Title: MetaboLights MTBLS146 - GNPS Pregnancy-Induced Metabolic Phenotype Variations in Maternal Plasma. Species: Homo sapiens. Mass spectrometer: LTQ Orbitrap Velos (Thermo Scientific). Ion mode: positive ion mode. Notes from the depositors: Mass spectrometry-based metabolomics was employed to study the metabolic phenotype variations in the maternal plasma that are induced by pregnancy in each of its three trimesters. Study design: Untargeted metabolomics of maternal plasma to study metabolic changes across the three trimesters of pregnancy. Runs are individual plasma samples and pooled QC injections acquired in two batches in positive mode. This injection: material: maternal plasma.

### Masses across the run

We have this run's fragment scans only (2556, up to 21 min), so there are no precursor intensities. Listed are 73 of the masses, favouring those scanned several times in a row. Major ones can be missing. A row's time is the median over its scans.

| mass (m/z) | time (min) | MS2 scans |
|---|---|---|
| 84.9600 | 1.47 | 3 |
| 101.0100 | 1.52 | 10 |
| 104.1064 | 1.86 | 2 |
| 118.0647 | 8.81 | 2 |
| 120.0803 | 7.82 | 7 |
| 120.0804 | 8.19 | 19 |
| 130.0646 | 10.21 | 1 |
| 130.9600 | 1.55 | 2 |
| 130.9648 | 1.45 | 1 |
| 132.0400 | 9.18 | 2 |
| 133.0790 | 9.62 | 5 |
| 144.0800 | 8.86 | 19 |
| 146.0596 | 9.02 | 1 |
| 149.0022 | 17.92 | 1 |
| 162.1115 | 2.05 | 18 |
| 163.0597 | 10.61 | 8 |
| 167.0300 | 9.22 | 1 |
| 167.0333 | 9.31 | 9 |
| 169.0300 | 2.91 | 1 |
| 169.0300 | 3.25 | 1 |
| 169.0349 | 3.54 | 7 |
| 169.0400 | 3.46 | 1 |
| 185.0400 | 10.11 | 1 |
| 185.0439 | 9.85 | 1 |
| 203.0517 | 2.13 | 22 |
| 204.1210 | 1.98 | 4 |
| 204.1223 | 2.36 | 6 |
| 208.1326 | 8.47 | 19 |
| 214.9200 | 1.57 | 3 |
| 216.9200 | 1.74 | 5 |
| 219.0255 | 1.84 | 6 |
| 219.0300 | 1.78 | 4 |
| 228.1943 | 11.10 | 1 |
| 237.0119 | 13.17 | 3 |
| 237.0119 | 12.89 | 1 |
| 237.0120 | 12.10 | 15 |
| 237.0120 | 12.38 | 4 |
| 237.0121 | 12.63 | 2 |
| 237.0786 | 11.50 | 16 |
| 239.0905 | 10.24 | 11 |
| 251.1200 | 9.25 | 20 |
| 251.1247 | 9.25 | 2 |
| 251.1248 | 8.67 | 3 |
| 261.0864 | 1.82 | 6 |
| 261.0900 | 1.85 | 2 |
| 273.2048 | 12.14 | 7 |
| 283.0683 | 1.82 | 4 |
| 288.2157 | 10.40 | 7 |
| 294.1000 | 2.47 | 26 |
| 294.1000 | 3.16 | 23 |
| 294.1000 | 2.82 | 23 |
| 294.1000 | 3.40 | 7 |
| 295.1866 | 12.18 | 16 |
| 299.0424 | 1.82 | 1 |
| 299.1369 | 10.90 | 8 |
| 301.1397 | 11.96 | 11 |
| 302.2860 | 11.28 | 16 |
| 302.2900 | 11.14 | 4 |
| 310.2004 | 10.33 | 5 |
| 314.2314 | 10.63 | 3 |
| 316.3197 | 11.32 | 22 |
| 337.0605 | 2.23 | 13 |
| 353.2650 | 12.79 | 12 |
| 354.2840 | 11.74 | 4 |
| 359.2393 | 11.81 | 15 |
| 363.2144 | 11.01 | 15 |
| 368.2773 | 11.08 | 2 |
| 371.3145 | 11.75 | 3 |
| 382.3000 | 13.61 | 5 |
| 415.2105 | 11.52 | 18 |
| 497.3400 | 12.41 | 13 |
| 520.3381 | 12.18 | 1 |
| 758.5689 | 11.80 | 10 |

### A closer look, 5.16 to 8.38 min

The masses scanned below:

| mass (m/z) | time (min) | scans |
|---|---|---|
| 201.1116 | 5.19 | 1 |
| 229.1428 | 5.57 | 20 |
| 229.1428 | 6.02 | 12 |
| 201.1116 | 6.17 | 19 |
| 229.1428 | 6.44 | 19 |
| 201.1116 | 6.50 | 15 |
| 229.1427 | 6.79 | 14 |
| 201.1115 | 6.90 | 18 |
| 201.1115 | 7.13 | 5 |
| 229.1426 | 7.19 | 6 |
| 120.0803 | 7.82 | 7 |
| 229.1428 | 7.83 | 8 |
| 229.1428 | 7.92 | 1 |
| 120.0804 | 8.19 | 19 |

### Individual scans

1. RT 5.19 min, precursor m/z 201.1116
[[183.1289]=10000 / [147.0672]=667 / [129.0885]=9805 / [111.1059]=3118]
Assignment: Ion formula probably C10H17O4+. This scan alone may not settle the call. Much of the strong signal is not assigned to this ion.

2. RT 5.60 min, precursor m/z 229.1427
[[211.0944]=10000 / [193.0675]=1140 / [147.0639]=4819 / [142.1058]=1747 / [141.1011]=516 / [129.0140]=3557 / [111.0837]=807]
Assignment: Ion formula probably C12H21O4+. This scan alone may not settle the call. Much of the strong signal is not assigned to this ion.

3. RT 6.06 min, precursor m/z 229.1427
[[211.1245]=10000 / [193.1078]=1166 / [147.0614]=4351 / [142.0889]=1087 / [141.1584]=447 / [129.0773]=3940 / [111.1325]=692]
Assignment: Ion formula probably C12H21O4+. This scan alone may not settle the call. Much of the strong signal is not assigned to this ion.

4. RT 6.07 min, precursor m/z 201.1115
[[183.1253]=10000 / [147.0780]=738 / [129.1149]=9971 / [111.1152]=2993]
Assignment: Ion formula probably C10H17O4+. This scan alone may not settle the call. Much of the strong signal is not assigned to this ion.

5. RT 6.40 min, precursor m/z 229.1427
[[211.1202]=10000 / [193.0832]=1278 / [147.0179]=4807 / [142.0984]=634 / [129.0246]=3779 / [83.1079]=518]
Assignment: Ion formula probably C12H21O4+. This scan alone may not settle the call. Much of the strong signal is not assigned to this ion.

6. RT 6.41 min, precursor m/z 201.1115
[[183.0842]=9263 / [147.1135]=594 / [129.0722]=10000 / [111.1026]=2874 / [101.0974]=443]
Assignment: Ion formula probably C10H17O4+. This scan alone may not settle the call. Much of the strong signal is not assigned to this ion.

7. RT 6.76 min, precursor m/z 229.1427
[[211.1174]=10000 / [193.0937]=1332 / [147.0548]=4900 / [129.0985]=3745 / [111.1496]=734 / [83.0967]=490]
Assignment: Composition C12H21O4+; not identified further. This scan alone may not settle the call. Much of the strong signal is not assigned to this ion.

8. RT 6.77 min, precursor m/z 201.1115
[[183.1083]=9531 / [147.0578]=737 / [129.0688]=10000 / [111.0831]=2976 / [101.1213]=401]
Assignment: Ion formula probably C10H17O4+. This scan alone may not settle the call. Much of the strong signal is not assigned to this ion.

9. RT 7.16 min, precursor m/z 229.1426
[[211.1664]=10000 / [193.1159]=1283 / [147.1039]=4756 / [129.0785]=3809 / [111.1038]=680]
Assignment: Composition C12H21O4+; not identified further. This scan alone may not settle the call. Much of the strong signal is not assigned to this ion.

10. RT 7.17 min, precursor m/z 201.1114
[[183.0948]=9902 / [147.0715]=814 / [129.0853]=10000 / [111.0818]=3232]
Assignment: Ion formula probably C10H17O4+. This scan alone may not settle the call. Much of the strong signal is not assigned to this ion.

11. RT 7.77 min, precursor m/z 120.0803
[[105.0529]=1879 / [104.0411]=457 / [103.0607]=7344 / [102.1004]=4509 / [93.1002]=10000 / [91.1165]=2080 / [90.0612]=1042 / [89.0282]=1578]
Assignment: Ion formula probably C8H10N+. This scan alone may not settle the call. Much of the strong signal is not assigned to this ion.

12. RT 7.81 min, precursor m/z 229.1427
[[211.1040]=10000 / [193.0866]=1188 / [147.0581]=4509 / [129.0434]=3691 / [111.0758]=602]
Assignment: Composition C12H21O4+; not identified further. This scan alone may not settle the call. Much of the strong signal is not assigned to this ion.

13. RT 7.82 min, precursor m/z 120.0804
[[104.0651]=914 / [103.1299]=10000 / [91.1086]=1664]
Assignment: Ion formula probably C8H10N+. This scan alone may not settle the call. Much of the strong signal is not assigned to this ion.

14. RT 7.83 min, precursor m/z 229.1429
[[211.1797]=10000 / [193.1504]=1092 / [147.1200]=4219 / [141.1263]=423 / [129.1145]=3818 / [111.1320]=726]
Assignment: Composition C12H21O4+; not identified further. This scan alone may not settle the call. Much of the strong signal is not assigned to this ion.

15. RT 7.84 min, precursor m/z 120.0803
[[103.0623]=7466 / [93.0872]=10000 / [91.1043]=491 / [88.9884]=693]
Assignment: Ion formula probably C8H10N+. This scan alone may not settle the call. Much of the strong signal is not assigned to this ion.

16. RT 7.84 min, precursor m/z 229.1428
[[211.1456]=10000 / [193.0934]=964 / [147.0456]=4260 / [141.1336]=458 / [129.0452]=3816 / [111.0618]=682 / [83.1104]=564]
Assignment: Ion formula probably C12H21O4+. This scan alone may not settle the call. Much of the strong signal is not assigned to this ion.

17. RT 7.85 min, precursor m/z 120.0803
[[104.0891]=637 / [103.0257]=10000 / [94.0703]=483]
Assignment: Ion formula probably C8H10N+. This scan alone may not settle the call. Much of the strong signal is not assigned to this ion.

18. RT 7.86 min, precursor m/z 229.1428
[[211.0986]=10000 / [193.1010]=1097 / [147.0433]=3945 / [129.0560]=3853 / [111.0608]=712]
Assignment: Ion formula probably C12H21O4+. This scan alone may not settle the call. Much of the strong signal is not assigned to this ion.

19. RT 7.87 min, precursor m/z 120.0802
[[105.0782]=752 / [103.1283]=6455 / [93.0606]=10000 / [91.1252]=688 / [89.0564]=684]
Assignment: Ion formula probably C8H10N+. This scan alone may not settle the call. Much of the strong signal is not assigned to this ion.

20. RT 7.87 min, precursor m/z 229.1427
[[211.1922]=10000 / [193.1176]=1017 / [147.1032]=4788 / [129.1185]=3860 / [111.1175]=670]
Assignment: Composition C12H21O4+; not identified further. This scan alone may not settle the call. Much of the strong signal is not assigned to this ion.

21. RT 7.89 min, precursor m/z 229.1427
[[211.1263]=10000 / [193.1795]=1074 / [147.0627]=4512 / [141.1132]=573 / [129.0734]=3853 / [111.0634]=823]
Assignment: Composition C12H21O4+; not identified further. This scan alone may not settle the call. Much of the strong signal is not assigned to this ion.

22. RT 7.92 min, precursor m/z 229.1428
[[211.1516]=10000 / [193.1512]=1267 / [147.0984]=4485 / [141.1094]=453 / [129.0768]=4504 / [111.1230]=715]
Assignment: Composition C12H21O4+; not identified further. This scan alone may not settle the call. Much of the strong signal is not assigned to this ion.

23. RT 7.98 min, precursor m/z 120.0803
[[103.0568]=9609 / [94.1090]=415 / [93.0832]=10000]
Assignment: Composition C8H10N+; not identified further. This scan alone may not settle the call. Much of the strong signal is not assigned to this ion.

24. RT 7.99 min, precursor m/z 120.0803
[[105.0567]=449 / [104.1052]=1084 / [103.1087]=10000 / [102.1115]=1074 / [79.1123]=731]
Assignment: Ion formula probably C8H10N+. This scan alone may not settle the call. Much of the strong signal is not assigned to this ion.

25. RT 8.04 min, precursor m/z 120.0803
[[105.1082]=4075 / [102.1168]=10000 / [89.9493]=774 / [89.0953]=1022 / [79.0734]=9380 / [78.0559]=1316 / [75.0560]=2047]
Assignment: Ion formula probably C8H10N+. This scan alone may not settle the call. Much of the strong signal is not assigned to this ion.

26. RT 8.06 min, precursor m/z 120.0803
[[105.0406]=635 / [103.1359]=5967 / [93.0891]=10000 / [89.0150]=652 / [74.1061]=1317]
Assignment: Ion formula probably C8H10N+. This scan alone may not settle the call. Much of the strong signal is not assigned to this ion.

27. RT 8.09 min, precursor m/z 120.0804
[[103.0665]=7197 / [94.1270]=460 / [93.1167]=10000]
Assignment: Ion formula probably C8H10N+. This scan alone may not settle the call. Much of the strong signal is not assigned to this ion.

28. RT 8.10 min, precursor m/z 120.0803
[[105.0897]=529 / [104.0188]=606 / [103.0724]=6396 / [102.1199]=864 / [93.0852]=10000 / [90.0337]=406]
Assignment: Ion formula probably C8H10N+. This scan alone may not settle the call. Much of the strong signal is not assigned to this ion.

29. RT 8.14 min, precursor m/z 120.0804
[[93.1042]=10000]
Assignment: Ion formula probably C8H10N+. This scan alone may not settle the call. Much of the strong signal is not assigned to this ion.

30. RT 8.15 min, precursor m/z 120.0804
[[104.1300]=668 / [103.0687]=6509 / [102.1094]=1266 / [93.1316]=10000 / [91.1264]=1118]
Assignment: Ion formula probably C8H10N+. This scan alone may not settle the call. Much of the strong signal is not assigned to this ion.

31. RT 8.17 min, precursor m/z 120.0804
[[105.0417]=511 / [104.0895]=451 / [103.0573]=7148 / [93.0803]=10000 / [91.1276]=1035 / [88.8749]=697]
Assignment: Ion formula probably C8H10N+. This scan alone may not settle the call. Much of the strong signal is not assigned to this ion.

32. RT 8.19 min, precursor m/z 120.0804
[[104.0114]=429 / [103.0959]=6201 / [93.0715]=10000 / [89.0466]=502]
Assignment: Ion formula probably C8H10N+. This scan alone may not settle the call. Much of the strong signal is not assigned to this ion.

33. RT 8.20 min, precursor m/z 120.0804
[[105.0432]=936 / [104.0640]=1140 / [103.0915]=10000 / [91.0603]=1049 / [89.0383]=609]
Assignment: Ion formula probably C8H10N+. This scan alone may not settle the call. Much of the strong signal is not assigned to this ion.

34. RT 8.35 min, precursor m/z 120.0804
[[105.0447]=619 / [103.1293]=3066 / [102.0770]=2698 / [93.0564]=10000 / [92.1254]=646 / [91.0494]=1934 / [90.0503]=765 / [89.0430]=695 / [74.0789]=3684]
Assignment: Ion formula probably C8H10N+. This scan alone may not settle the call.

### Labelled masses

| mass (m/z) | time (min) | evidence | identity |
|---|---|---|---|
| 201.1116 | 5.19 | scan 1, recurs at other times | tentatively C10H17O4+ (the spectrum may be mixed) (perhaps background, or a peak's tail) |
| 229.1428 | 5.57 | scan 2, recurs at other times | tentatively C12H21O4+ (the spectrum may be mixed) (perhaps background, or a peak's tail) |
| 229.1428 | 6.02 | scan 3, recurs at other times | tentatively C12H21O4+ (the spectrum may be mixed) (perhaps background, or a peak's tail) |
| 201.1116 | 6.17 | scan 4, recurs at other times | tentatively C10H17O4+ (the spectrum may be mixed) (perhaps background, or a peak's tail) |
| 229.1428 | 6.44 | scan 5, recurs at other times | tentatively C12H21O4+ (the spectrum may be mixed) (perhaps background, or a peak's tail) |
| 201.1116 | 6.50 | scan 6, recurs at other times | tentatively C10H17O4+ (the spectrum may be mixed) (perhaps background, or a peak's tail) |
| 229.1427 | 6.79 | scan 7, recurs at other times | probably C12H21O4+ (the spectrum may be mixed) (perhaps background, or a peak's tail) |
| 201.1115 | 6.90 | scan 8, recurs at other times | tentatively C10H17O4+ (the spectrum may be mixed) (perhaps background, or a peak's tail) |
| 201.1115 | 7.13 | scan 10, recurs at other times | tentatively C10H17O4+ (the spectrum may be mixed) (perhaps background, or a peak's tail) |
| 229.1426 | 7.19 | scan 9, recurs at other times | probably C12H21O4+ (the spectrum may be mixed) (perhaps background, or a peak's tail) |
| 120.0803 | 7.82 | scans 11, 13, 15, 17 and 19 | tentatively C8H10N+ (the spectrum may be mixed) |
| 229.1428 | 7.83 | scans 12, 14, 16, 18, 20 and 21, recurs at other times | probably C12H21O4+ (the spectrum may be mixed) (perhaps background, or a peak's tail) |
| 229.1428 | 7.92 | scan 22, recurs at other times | probably C12H21O4+ (the spectrum may be mixed) (perhaps background, or a peak's tail) |
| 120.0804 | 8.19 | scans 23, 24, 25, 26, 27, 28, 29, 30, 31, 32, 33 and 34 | probably C8H10N+ (the spectrum may be mixed) |